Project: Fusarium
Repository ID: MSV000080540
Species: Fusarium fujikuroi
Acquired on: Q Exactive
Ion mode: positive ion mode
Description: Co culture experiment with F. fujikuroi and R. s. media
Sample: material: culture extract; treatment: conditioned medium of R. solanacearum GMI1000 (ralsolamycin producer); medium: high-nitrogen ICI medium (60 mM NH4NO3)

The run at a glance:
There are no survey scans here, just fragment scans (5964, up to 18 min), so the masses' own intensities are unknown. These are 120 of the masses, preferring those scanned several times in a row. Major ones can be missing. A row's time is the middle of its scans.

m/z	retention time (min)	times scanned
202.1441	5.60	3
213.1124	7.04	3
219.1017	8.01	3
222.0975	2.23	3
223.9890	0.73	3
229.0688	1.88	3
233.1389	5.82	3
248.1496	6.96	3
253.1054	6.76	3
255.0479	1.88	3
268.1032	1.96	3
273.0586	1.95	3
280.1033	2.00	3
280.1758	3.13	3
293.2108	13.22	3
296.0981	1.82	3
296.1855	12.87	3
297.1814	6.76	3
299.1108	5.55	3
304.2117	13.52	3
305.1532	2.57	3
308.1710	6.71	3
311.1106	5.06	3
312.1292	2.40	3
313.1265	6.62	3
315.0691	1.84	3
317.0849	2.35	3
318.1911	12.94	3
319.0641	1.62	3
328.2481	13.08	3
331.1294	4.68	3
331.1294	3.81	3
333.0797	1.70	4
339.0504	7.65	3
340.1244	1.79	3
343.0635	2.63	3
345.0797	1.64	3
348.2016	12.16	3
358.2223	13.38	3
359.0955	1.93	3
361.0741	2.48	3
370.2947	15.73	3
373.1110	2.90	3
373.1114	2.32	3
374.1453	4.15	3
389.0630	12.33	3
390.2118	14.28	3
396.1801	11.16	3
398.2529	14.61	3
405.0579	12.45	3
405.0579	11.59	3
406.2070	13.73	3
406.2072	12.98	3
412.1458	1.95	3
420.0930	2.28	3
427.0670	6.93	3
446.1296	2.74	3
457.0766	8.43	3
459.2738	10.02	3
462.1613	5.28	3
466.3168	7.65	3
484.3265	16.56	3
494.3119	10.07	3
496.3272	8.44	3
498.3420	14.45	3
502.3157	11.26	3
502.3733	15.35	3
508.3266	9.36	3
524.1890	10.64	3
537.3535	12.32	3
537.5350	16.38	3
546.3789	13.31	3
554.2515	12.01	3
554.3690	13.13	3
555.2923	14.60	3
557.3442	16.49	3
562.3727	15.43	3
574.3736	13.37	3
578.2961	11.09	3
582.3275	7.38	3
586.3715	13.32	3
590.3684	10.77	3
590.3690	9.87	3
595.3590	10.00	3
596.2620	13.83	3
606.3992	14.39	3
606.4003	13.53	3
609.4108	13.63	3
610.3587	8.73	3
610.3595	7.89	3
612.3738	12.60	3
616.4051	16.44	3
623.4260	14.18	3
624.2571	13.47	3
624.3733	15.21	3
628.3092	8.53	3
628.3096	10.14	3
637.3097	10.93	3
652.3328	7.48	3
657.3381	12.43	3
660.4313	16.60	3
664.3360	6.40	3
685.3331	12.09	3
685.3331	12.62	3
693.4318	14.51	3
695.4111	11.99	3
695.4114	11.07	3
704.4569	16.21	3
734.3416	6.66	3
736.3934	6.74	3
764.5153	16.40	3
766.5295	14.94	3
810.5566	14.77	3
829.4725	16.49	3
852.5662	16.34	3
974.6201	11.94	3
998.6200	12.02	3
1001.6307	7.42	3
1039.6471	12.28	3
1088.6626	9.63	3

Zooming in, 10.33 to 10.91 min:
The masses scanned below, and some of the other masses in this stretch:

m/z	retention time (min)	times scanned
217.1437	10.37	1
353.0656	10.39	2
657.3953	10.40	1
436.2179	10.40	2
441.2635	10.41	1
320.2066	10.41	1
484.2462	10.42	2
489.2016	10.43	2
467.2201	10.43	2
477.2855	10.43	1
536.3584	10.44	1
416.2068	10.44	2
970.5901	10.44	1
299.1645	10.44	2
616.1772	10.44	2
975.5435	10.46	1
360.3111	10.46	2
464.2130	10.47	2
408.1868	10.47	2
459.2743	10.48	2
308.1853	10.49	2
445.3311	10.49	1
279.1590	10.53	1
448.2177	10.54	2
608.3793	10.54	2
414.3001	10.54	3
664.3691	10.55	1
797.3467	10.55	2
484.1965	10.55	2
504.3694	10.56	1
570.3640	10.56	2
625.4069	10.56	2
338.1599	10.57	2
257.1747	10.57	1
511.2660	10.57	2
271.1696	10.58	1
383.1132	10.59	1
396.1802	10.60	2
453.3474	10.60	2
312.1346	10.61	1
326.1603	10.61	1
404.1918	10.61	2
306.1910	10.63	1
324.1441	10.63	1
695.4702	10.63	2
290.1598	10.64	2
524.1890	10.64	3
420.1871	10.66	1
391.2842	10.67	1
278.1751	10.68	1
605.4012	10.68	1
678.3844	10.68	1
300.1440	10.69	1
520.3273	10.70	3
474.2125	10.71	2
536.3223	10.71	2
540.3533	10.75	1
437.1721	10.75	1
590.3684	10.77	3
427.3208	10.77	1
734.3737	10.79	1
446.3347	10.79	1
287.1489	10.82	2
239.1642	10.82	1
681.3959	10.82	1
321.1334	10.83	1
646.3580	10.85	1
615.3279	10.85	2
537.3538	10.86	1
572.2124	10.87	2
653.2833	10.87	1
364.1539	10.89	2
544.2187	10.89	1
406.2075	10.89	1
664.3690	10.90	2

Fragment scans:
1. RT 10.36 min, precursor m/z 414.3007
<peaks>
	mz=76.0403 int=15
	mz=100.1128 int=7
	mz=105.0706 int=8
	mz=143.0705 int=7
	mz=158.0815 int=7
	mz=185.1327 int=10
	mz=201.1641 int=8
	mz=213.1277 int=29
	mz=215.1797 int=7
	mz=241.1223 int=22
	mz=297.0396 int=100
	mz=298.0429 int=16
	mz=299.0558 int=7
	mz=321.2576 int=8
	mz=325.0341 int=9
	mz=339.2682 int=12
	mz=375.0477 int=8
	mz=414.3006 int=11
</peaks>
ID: Best ion formula, uncertain: C26H40NO3+. Much of the strong signal is not assigned to this ion.

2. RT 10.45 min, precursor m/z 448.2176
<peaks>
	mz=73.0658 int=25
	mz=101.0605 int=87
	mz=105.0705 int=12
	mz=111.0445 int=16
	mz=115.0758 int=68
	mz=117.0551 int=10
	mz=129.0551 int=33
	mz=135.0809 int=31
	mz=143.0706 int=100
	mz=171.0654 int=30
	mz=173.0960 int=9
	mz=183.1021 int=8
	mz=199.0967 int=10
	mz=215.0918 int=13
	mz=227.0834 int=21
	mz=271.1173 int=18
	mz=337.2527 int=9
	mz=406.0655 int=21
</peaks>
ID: C20H34NO10+; most likely C20H30O10 as [M+NH4]+. No structure assigned. (p = 0.90).
Peak formulas, by exact mass:
  73.0658 = C4H9O+
  101.0605 = C5H9O2+
  105.0705 = C8H9+
  111.0445 = C6H7O2+
  115.0758 = C6H11O2+
  117.0551 = C5H9O3+
  129.0551 = C6H9O3+
  135.0809 = C9H11O+
  171.0654 = C8H11O4+
  173.0960 = C12H13O+
  183.1021 = C10H15O3+
  199.0967 = C10H15O4+
  215.0918 = C10H15O5+

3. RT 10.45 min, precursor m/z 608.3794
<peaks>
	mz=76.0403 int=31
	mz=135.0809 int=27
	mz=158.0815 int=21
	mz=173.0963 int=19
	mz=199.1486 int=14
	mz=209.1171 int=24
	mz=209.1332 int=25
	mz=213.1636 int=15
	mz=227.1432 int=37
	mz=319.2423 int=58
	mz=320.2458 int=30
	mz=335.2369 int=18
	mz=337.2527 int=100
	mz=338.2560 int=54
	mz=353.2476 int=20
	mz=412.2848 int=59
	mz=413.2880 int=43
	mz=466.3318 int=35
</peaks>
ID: C33H54NO9+; most likely C33H53NO9 as [M+H]+. No structure assigned. (p = 0.81).
Chance of each structure for C33H53NO9 [M+H]+:
  12% CC(CCC(=O)NCC(=O)O)C1CCC2C3C(O)CC4CC(OC(=O)CCCCCC(=O)O)CCC4(C)C3CC(O)C12C (in silico)
  3% CC(CCC(=O)NCC(=O)O)C1CCC2C3C(O)CC4CC(O)CCC4(C)C3CC(OC(=O)CCCCCC(=O)O)C12C (in silico)
  85% none of these
Peak formulas, by exact mass:
  76.0403 = C2H6NO2+
  135.0809 = C9H11O+
  158.0815 = C7H12NO3+
  173.0963 = C12H13O+
  199.1486 = C15H19+
  209.1171 = C12H17O3+
  209.1332 = C16H17+
  213.1636 = C16H21+
  227.1432 = C16H19O+
  319.2423 = C24H31+
  337.2527 = C24H33O+
  338.2560 = C16H36NO6+
  353.2476 = C24H33O2+
  412.2848 = C26H38NO3+
  466.3318 = C30H44NO3+

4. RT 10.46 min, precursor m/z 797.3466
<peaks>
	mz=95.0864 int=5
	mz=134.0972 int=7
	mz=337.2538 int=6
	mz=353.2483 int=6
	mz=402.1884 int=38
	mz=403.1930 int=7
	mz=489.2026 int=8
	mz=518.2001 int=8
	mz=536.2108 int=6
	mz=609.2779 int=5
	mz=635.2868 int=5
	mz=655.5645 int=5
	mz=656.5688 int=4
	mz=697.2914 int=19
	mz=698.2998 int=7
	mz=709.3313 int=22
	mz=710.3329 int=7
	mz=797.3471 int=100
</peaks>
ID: Low-mass fragments fit 134.0972 C9H12N+, 95.0864 C7H11+.

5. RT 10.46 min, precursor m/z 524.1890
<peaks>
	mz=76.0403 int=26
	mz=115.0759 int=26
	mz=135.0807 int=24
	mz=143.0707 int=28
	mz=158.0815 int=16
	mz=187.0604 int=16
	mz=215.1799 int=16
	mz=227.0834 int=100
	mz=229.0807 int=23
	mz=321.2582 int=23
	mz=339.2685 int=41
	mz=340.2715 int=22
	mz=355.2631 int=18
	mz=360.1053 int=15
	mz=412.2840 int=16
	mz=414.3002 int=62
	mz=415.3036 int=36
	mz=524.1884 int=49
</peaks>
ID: C26H31NNaO9+; most likely C26H31NO9 as [M+Na]+. No structure assigned. Another ion of the same compound would help confirm this. (p = 0.75).
Peak formulas, by exact mass:
  76.0403 = C2H6NO2+
  115.0759 = C6H11O2+
  135.0807 = C9H11O+
  158.0815 = C7H12NO3+
  187.0604 = C8H11O5+
  215.1799 = C16H23+
  360.1053 = C16H19NNaO7+
  524.1884 = precursor

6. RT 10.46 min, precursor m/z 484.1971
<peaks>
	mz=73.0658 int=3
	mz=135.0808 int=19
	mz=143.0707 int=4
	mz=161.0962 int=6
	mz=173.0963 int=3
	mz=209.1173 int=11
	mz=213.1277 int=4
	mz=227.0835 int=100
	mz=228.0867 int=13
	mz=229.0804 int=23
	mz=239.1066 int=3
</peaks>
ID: Best ion formula, uncertain: C26H30NO8+.

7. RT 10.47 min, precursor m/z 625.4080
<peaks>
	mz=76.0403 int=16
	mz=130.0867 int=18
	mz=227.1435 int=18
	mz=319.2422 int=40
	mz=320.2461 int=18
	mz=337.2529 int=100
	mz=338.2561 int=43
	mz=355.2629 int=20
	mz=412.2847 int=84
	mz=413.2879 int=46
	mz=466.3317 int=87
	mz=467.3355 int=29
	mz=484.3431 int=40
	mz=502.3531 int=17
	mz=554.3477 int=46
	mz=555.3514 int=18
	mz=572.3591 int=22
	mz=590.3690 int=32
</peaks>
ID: C33H57N2O9+; most likely C33H53NO9 as [M+NH4]+. No structure assigned. (p = 0.73).
Peak formulas, by exact mass:
  76.0403 = C2H6NO2+
  130.0867 = C6H12NO2+
  227.1435 = C16H19O+
  319.2422 = C24H31+
  337.2529 = C24H33O+
  355.2629 = C24H35O2+
  412.2847 = C23H40O6+•
  413.2879 = C18H41N2O8+
  466.3317 = C30H44NO3+
  484.3431 = C30H46NO4+
  502.3531 = C30H48NO5+
  554.3477 = C33H48NO6+
  572.3591 = C33H50NO7+ (2 H2O + NH3 lost)
  590.3690 = C33H52NO8+ (H2O + NH3 lost)

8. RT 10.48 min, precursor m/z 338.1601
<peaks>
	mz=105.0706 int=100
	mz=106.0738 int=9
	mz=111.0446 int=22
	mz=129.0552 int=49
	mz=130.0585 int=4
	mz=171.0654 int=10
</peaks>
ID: C17H24NO6+; most likely C17H20O6 as [M+NH4]+. No structure assigned. (p = 0.85).
Peak formulas, by exact mass:
  105.0706 = C8H9+
  111.0446 = C6H7O2+
  129.0552 = C6H9O3+
  171.0654 = C8H11O4+

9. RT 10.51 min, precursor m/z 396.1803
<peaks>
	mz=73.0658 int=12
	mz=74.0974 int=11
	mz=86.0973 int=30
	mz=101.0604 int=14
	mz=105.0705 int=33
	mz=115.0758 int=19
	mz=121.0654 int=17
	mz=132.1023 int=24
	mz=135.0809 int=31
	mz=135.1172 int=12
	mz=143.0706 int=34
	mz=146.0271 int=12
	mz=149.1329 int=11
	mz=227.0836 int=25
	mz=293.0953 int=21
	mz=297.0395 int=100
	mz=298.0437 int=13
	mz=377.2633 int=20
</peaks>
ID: C23H26NO5+; most likely C23H25NO5 as [M+H]+. No structure assigned. This scan alone may not settle the call. (p = 0.77).
Peak formulas, by exact mass:
  73.0658 = C4H9O+
  74.0974 = C4H12N+
  86.0973 = C5H12N+
  101.0604 = C5H9O2+
  105.0705 = C8H9+
  115.0758 = C6H11O2+
  121.0654 = C8H9O+
  132.1023 = C6H14NO2+
  135.0809 = C9H11O+
  135.1172 = C10H15+
  149.1329 = C11H17+

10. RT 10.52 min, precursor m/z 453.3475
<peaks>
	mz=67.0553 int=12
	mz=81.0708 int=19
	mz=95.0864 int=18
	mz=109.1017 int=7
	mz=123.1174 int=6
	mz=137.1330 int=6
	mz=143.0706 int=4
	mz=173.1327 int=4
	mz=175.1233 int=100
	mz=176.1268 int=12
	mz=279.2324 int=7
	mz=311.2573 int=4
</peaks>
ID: Best ion formula, uncertain: C29H45N2O2+. (p = 0.82).
Peak formulas, by exact mass:
  67.0553 = C5H7+
  81.0708 = C6H9+
  95.0864 = C7H11+
  109.1017 = C8H13+
  123.1174 = C9H15+
  137.1330 = C10H17+
  175.1233 = C11H15N2+
  279.2324 = C18H31O2+

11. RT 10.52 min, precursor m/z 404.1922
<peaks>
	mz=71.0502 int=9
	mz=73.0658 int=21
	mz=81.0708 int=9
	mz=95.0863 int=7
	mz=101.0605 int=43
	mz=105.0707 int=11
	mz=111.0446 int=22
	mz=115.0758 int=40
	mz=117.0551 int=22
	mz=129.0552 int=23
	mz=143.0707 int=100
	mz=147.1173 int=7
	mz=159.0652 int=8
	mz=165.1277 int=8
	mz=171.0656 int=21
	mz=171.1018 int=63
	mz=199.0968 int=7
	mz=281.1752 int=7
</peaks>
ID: Tentative formulas, best first: C18H30NO9+ 0.44. Low-mass fragments fit 147.1173 C11H15+, 129.0552 C6H9O3+, 117.0551 C5H9O3+, 115.0758 C6H11O2+, 111.0446 C6H7O2+, 105.0707 C8H9+, 101.0605 C5H9O2+, 95.0863 C7H11+, 81.0708 C6H9+.

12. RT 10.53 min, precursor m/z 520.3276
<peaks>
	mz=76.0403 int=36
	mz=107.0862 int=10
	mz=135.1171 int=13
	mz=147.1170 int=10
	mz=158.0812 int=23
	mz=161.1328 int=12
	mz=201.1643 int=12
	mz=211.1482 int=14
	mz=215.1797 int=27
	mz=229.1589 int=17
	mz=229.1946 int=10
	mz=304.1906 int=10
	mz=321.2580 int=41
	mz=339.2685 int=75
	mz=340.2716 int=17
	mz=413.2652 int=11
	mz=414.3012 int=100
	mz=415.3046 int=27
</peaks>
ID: C29H46NO7+; most likely C29H45NO7 as [M+H]+. No structure assigned. (p = 0.81).
Chance of each structure for C29H45NO7 [M+H]+:
  10% CC(=O)C(=O)OC1CCC2(C)C(CCC3C2CC(O)C2(C)C(C(C)CCC(=O)NCC(=O)O)CCC32)C1 (in silico)
  90% none of these
Peak formulas, by exact mass:
  76.0403 = C2H6NO2+
  107.0862 = C8H11+
  135.1171 = C10H15+
  147.1170 = C11H15+
  158.0812 = C7H12NO3+
  161.1328 = C12H17+
  201.1643 = C15H21+
  211.1482 = C16H19+
  215.1797 = C16H23+
  229.1589 = C16H21O+
  304.1906 = C18H26NO3+
  321.2580 = C24H33+
  339.2685 = C24H35O+
  414.3012 = C26H40NO3+

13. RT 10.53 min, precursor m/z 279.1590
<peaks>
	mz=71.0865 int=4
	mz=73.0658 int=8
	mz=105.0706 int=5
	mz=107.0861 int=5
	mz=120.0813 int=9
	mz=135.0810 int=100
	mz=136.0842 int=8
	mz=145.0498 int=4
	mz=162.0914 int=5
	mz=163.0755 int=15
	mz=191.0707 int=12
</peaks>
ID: C16H23O4+; most likely C16H22O4 as [M+H]+. No structure assigned. (p = 0.97).
Peak formulas, by exact mass:
  73.0658 = C4H9O+
  105.0706 = C8H9+
  107.0861 = C8H11+
  135.0810 = C9H11O+
  145.0498 = C6H9O4+
  163.0755 = C10H11O2+
  191.0707 = C11H11O3+ (C5H12O lost)

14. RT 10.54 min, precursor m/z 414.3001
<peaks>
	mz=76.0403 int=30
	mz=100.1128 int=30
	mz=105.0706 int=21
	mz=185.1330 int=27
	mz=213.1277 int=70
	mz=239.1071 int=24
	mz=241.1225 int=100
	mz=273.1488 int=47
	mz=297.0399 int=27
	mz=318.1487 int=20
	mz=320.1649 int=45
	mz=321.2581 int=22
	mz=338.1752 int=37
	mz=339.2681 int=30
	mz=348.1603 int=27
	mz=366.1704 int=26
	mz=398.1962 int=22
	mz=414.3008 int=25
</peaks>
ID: Tentatively glycodeoxycholic acid, CC(CCC(=O)NCC(=O)O)C1CCC2C3CCC4CC(O)CCC4(C)C3CC(O)C12C or a related isomer (C26H43NO5, [M+H-2H2O]+). (p = 0.68).
Chance of each structure for C26H43NO5 [M+H-2H2O]+:
  16% glycodeoxycholic acid, CC(CCC(=O)NCC(=O)O)C1CCC2C3CCC4CC(O)CCC4(C)C3CC(O)C12C
  3% Glycoursodeoxycholic acid, CC(CCC(=O)NCC(=O)O)C1CCC2C3C(O)CC4CC(O)CCC4(C)C3CCC12C
  81% none of these
Peak formulas, by exact mass:
  76.0403 = C2H6NO2+
  100.1128 = C6H14N+
  105.0706 = C8H9+
  185.1330 = C14H17+
  213.1277 = C15H17O+
  241.1225 = C16H17O2+
  273.1488 = C17H21O3+
  321.2581 = C24H33+ (C2H7NO3 lost)
  339.2681 = C24H35O+ (C2H5NO2 lost)
  414.3008 = precursor

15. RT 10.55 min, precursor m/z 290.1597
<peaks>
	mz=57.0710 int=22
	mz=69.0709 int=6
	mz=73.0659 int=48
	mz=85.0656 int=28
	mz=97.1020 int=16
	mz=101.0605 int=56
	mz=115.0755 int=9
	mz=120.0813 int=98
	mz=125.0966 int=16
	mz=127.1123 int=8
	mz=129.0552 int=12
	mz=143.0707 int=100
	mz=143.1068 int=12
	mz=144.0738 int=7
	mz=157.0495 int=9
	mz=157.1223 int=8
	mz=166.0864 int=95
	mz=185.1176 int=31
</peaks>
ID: Best ion formula, uncertain: C13H24NO6+. (p = 0.84).
Peak formulas, by exact mass:
  57.0710 = C4H9+
  69.0709 = C5H9+
  73.0659 = C4H9O+
  85.0656 = C5H9O+
  97.1020 = C7H13+
  101.0605 = C5H9O2+
  115.0755 = C6H11O2+
  125.0966 = C8H13O+
  127.1123 = C8H15O+
  129.0552 = C6H9O3+
  143.1068 = C8H15O2+
  157.0495 = C7H9O4+
  157.1223 = C9H17O2+
  185.1176 = C10H17O3+

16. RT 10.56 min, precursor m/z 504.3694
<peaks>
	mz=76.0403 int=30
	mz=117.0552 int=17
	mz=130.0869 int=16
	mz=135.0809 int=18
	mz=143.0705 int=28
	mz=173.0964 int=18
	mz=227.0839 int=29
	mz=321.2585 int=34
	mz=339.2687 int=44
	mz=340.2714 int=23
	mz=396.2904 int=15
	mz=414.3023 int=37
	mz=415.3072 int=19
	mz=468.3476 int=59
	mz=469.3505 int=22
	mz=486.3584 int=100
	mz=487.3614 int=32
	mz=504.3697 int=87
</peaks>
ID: The ion is C30H50NO5+. (p = 1.00).
Peak formulas, by exact mass:
  76.0403 = C2H6NO2+
  117.0552 = C5H9O3+
  130.0869 = C6H12NO2+
  135.0809 = C9H11O+
  173.0964 = C12H13O+
  339.2687 = C24H35O+
  414.3023 = C26H40NO3+ (C4H10O2 lost)
  468.3476 = C30H46NO3+ (2 H2O lost)
  486.3584 = C30H48NO4+ (H2O lost)
  504.3697 = precursor

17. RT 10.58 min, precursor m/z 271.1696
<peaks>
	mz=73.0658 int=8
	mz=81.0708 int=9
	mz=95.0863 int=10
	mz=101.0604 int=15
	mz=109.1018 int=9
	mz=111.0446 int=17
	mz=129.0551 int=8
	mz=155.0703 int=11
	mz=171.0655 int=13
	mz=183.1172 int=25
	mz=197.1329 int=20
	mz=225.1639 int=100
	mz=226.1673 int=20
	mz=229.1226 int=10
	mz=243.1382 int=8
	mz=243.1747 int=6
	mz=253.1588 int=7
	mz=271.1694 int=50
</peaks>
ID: The ion is C18H23O2+. (p = 0.99).
Peak formulas, by exact mass:
  73.0658 = C4H9O+
  81.0708 = C6H9+
  95.0863 = C7H11+
  101.0604 = C5H9O2+
  109.1018 = C8H13+
  111.0446 = C6H7O2+
  183.1172 = C14H15+ (C4H8O2 lost)
  197.1329 = C15H17+ (C3H6O2 lost)
  225.1639 = C17H21+ (CH2O2 lost)
  229.1226 = C15H17O2+ (C3H6 lost)
  243.1382 = C16H19O2+ (C2H4 lost)
  243.1747 = C17H23O+ (CO lost)
  253.1588 = C18H21O+ (H2O lost)
  271.1694 = precursor

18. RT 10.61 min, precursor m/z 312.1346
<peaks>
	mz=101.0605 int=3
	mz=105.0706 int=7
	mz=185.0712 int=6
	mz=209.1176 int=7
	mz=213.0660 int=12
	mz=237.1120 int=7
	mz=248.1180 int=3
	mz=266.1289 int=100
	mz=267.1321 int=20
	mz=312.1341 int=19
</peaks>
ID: C17H18N3O3+; most likely C17H17N3O3 as [M+H]+. No structure assigned. (p = 0.93).
Chance of each structure for C17H17N3O3 [M+H]+:
  31% CC(C)C(NC(=O)c1cc2c(cn1)[nH]c1ccccc12)C(=O)O
  9% CC(C)C(NC(=O)c1nccc2c1[nH]c1ccccc12)C(=O)O (in silico)
  60% none of these
Peak formulas, by exact mass:
  105.0706 = C8H9+
  185.0712 = C11H9N2O+
  213.0660 = C12H9N2O2+ (C5H9NO lost)
  266.1289 = C16H16N3O+ (CH2O2 lost)
  312.1341 = precursor

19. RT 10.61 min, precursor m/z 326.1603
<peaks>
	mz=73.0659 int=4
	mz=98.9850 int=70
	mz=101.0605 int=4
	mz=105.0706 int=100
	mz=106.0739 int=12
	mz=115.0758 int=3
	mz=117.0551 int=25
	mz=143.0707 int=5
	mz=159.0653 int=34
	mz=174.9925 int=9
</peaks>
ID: C16H24NO6+; most likely C16H20O6 as [M+NH4]+. No structure assigned. (p = 0.95).
Peak formulas, by exact mass:
  105.0706 = C8H9+
  117.0551 = C5H9O3+
  159.0653 = C7H11O4+

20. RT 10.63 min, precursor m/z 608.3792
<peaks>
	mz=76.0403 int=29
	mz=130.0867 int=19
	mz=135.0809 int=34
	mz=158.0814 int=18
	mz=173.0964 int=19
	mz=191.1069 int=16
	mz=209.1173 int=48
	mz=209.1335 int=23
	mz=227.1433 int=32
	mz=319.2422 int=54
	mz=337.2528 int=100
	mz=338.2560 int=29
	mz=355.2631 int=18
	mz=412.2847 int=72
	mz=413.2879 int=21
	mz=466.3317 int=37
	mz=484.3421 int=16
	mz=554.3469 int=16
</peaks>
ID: Best ion formula, uncertain: C33H54NO9+. (p = 0.83).
Peak formulas, by exact mass:
  76.0403 = C2H6NO2+
  130.0867 = C6H12NO2+
  135.0809 = C9H11O+
  158.0814 = C7H12NO3+
  173.0964 = C12H13O+
  191.1069 = C12H15O2+
  209.1173 = C12H17O3+
  209.1335 = C16H17+
  227.1433 = C16H19O+
  319.2422 = C24H31+
  337.2528 = C24H33O+
  355.2631 = C24H35O2+
  412.2847 = C26H38NO3+
  466.3317 = C30H44NO3+
  484.3421 = C30H46NO4+
  554.3469 = C30H50O9+•

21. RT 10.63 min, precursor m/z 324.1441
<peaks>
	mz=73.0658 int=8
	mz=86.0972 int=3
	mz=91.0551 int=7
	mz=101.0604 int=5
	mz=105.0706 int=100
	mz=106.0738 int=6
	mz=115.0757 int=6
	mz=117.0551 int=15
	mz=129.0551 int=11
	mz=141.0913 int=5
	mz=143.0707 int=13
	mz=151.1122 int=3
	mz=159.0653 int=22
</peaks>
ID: Best ion formula, uncertain: C16H22NO6+. (p = 0.58).
Peak formulas, by exact mass:
  73.0658 = C4H9O+
  91.0551 = C7H7+
  101.0604 = C5H9O2+
  105.0706 = C8H9+
  115.0757 = C6H11O2+
  117.0551 = C5H9O3+
  129.0551 = C6H9O3+
  141.0913 = C8H13O2+
  159.0653 = C7H11O4+

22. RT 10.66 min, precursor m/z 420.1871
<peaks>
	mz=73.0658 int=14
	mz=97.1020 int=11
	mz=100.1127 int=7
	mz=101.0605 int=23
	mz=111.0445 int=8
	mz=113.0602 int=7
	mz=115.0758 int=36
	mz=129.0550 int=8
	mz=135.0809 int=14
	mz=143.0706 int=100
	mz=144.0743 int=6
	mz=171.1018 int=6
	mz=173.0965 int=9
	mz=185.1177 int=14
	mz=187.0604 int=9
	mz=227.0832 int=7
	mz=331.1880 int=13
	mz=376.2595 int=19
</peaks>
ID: Low-mass fragments fit 135.0809 C9H11O+, 129.0550 C6H9O3+, 115.0758 C6H11O2+, 113.0602 C6H9O2+, 111.0445 C6H7O2+, 101.0605 C5H9O2+, 100.1127 C6H14N+, 97.1020 C7H13+.

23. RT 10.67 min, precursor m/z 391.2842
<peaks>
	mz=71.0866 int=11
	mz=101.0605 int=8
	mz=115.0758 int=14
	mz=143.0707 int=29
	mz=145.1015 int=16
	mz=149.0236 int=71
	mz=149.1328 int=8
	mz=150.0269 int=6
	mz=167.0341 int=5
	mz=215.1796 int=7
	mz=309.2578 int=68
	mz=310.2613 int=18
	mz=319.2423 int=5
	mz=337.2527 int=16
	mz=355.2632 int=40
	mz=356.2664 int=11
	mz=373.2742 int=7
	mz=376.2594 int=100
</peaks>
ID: The ion is C24H39O4+. (p = 1.00). Class: Steroids and steroid derivatives.
Peak formulas, by exact mass:
  71.0866 = C5H11+
  101.0605 = C5H9O2+
  115.0758 = C6H11O2+
  145.1015 = C11H13+
  149.0236 = C8H5O3+
  149.1328 = C11H17+
  167.0341 = C8H7O4+
  215.1796 = C16H23+
  309.2578 = C23H33+
  319.2423 = C24H31+
  337.2527 = C24H33O+ (3 H2O lost)
  355.2632 = C24H35O2+ (2 H2O lost)
  373.2742 = C24H37O3+ (H2O lost)

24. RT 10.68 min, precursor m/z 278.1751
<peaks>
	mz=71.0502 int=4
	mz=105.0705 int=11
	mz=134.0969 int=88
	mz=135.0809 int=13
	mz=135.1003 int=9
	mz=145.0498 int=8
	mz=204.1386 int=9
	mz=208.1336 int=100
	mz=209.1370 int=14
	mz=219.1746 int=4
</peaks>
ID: C16H24NO3+; most likely C16H23NO3 as [M+H]+. No structure assigned. (p = 0.98).
Peak formulas, by exact mass:
  71.0502 = C4H7O+
  105.0705 = C8H9+
  134.0969 = C9H12N+
  135.0809 = C9H11O+
  204.1386 = C13H18NO+ (C3H6O2 lost)
  208.1336 = C12H18NO2+ (C4H6O lost)

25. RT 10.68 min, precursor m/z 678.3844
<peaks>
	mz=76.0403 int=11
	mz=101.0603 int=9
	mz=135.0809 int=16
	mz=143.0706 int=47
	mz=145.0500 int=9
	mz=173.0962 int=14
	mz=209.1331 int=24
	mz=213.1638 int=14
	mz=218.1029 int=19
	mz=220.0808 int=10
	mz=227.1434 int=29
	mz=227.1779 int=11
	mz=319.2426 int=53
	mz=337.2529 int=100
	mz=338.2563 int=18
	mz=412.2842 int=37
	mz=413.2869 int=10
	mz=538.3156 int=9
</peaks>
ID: Best ion formula, uncertain: C36H56NO11+. (p = 0.82).
Peak formulas, by exact mass:
  76.0403 = C2H6NO2+
  101.0603 = C5H9O2+
  135.0809 = C9H11O+
  145.0500 = C6H9O4+
  173.0962 = C12H13O+
  209.1331 = C16H17+
  213.1638 = C16H21+
  218.1029 = C9H16NO5+
  227.1434 = C16H19O+
  319.2426 = C24H31+
  337.2529 = C24H33O+

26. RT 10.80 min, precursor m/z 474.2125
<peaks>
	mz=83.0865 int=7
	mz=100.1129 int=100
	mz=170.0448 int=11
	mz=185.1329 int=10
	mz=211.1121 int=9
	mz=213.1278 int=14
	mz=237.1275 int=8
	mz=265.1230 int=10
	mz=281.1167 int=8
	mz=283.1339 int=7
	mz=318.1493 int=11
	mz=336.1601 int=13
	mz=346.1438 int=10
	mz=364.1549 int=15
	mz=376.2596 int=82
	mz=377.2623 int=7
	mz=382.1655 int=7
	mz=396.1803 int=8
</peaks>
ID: Best ion formula, uncertain: C25H32NO8+. (p = 0.59).
Peak formulas, by exact mass:
  83.0865 = C6H11+
  100.1129 = C6H14N+
  170.0448 = C7H8NO4+
  185.1329 = C14H17+
  211.1121 = C15H15O+
  213.1278 = C15H17O+
  237.1275 = C17H17O+
  265.1230 = C18H17O2+
  283.1339 = C18H19O3+
  336.1601 = C21H22NO3+
  346.1438 = C22H20NO3+
  364.1549 = C22H22NO4+
  382.1655 = C22H24NO5+ (C3H8O3 lost)
  396.1803 = C23H26NO5+ (C2H6O3 lost)

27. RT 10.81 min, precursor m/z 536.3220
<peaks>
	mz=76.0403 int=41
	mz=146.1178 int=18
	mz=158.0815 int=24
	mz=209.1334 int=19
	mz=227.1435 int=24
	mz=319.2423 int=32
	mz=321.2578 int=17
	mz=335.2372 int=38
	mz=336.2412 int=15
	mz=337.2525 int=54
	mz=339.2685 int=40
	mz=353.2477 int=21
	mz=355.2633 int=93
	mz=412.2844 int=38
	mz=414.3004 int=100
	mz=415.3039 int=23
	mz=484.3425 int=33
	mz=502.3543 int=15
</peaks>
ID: Best ion formula, uncertain: C29H46NO8+. This scan alone may not settle the call. (p = 0.88).
Peak formulas, by exact mass:
  158.0815 = C7H12NO3+
  209.1334 = C16H17+
  227.1435 = C16H19O+
  321.2578 = C24H33+
  337.2525 = C24H33O+
  339.2685 = C24H35O+
  353.2477 = C24H33O2+
  355.2633 = C24H35O2+
  412.2844 = C26H38NO3+
  414.3004 = C26H40NO3+

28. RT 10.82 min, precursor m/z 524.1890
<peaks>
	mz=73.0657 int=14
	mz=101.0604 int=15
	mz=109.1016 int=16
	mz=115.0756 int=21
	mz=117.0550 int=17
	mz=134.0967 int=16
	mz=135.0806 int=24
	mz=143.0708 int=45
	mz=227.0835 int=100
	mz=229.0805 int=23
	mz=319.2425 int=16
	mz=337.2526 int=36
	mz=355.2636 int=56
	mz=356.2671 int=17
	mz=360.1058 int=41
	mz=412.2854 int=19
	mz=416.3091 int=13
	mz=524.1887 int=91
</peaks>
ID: Best ion formula, uncertain: C26H31NNaO9+. Another ion of the same compound would help confirm this. (p = 0.71).
Peak formulas, by exact mass:
  73.0657 = C4H9O+
  101.0604 = C5H9O2+
  109.1016 = C8H13+
  115.0756 = C6H11O2+
  117.0550 = C5H9O3+
  134.0967 = C9H12N+
  135.0806 = C9H11O+
  360.1058 = C16H19NNaO7+
  524.1887 = precursor

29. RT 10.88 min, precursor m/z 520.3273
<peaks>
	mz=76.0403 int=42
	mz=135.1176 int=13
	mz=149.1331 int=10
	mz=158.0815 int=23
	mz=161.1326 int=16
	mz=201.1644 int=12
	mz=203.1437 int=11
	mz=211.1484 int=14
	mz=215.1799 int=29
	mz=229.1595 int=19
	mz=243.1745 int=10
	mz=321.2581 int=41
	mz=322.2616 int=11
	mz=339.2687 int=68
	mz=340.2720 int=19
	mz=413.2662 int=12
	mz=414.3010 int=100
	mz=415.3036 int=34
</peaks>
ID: C29H46NO7+; most likely C29H45NO7 as [M+H]+. No structure assigned. (p = 0.81).
Chance of each structure for C29H45NO7 [M+H]+:
  10% CC(=O)C(=O)OC1CCC2(C)C(CCC3C2CC(O)C2(C)C(C(C)CCC(=O)NCC(=O)O)CCC32)C1 (in silico)
  90% none of these
Peak formulas, by exact mass:
  76.0403 = C2H6NO2+
  135.1176 = C10H15+
  149.1331 = C11H17+
  158.0815 = C7H12NO3+
  161.1326 = C12H17+
  201.1644 = C15H21+
  203.1437 = C14H19O+
  211.1484 = C16H19+
  215.1799 = C16H23+
  229.1595 = C16H21O+
  243.1745 = C17H23O+
  321.2581 = C24H33+
  339.2687 = C24H35O+
  414.3010 = C26H40NO3+

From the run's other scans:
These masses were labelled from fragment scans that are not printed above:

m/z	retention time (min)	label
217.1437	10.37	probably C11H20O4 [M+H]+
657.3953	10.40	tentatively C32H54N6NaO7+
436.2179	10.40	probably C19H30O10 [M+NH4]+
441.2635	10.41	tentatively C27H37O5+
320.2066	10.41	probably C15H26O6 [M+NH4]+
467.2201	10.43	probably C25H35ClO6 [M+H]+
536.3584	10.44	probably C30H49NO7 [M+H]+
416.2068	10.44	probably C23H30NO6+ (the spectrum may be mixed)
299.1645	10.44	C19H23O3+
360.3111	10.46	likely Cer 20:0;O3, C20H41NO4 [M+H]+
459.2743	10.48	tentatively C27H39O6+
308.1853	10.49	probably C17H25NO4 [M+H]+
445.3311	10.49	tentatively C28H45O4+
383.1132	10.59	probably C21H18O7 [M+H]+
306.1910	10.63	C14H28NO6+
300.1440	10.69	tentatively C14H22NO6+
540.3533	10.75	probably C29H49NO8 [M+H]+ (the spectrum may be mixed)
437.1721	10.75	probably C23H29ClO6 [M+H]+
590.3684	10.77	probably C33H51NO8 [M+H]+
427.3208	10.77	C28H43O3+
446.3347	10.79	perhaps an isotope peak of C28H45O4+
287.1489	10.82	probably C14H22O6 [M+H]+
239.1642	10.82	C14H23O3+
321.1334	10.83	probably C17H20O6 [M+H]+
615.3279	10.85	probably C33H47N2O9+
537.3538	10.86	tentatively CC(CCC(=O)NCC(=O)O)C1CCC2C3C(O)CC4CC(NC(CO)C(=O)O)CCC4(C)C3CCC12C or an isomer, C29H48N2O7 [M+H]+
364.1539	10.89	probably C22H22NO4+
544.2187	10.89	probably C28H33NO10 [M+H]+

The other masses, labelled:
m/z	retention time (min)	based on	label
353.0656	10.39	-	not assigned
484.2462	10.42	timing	probably [M+NH4]+ of the molecule that gives 467.2201 (C25H35ClO6)
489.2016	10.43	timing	probably [M+Na]+ of the molecule that gives 467.2201 (C25H35ClO6)
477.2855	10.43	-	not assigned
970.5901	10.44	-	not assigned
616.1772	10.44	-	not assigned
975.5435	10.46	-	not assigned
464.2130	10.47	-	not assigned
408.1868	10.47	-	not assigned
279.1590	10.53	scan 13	probably C16H22O4 [M+H]+
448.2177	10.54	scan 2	probably C20H30O10 [M+NH4]+
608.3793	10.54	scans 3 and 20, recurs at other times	probably C33H53NO9 [M+H]+ (perhaps background, or a peak's tail)
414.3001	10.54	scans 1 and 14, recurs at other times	tentatively glycodeoxycholic acid or an isomer, C26H43NO5 [M+H-2H2O]+ (perhaps background, or a peak's tail)
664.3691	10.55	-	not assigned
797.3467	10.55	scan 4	not assigned
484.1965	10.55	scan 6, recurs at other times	tentatively C26H30NO8+ (perhaps background, or a peak's tail)
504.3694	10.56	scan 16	C30H50NO5+
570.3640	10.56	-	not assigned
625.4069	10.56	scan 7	probably C33H53NO9 [M+NH4]+
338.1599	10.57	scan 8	probably C17H20O6 [M+NH4]+
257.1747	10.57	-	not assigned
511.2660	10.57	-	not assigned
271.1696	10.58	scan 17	C18H23O2+
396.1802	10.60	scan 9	probably C23H25NO5 [M+H]+
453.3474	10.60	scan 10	tentatively C29H45N2O2+
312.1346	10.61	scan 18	probably C17H17N3O3 [M+H]+
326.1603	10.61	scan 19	probably C16H20O6 [M+NH4]+
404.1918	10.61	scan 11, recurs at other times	not assigned (perhaps background, or a peak's tail)
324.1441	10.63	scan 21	tentatively C16H22NO6+
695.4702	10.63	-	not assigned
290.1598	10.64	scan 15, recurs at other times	tentatively C13H24NO6+ (perhaps background, or a peak's tail)
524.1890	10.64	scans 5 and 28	probably C26H31NO9 [M+Na]+
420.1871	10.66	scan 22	not assigned
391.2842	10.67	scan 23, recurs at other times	C24H39O4+ (perhaps background, or a peak's tail)
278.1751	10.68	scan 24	probably C16H23NO3 [M+H]+
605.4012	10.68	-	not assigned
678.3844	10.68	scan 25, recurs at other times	tentatively C36H56NO11+ (perhaps background, or a peak's tail)
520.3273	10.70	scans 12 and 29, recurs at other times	probably C29H45NO7 [M+H]+ (perhaps background, or a peak's tail)
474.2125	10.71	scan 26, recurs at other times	tentatively C25H32NO8+ (perhaps background, or a peak's tail)
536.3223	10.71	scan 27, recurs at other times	tentatively C29H46NO8+ (perhaps background, or a peak's tail)
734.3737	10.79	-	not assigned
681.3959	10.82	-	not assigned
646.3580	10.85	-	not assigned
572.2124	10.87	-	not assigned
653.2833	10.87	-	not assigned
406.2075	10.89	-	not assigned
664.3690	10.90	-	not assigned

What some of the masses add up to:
- At 10.43 min, 3 masses probably come from one molecule, C25H35ClO6: 467.2201 [M+H]+, 489.2016 [M+Na]+ and 484.2462 [M+NH4]+.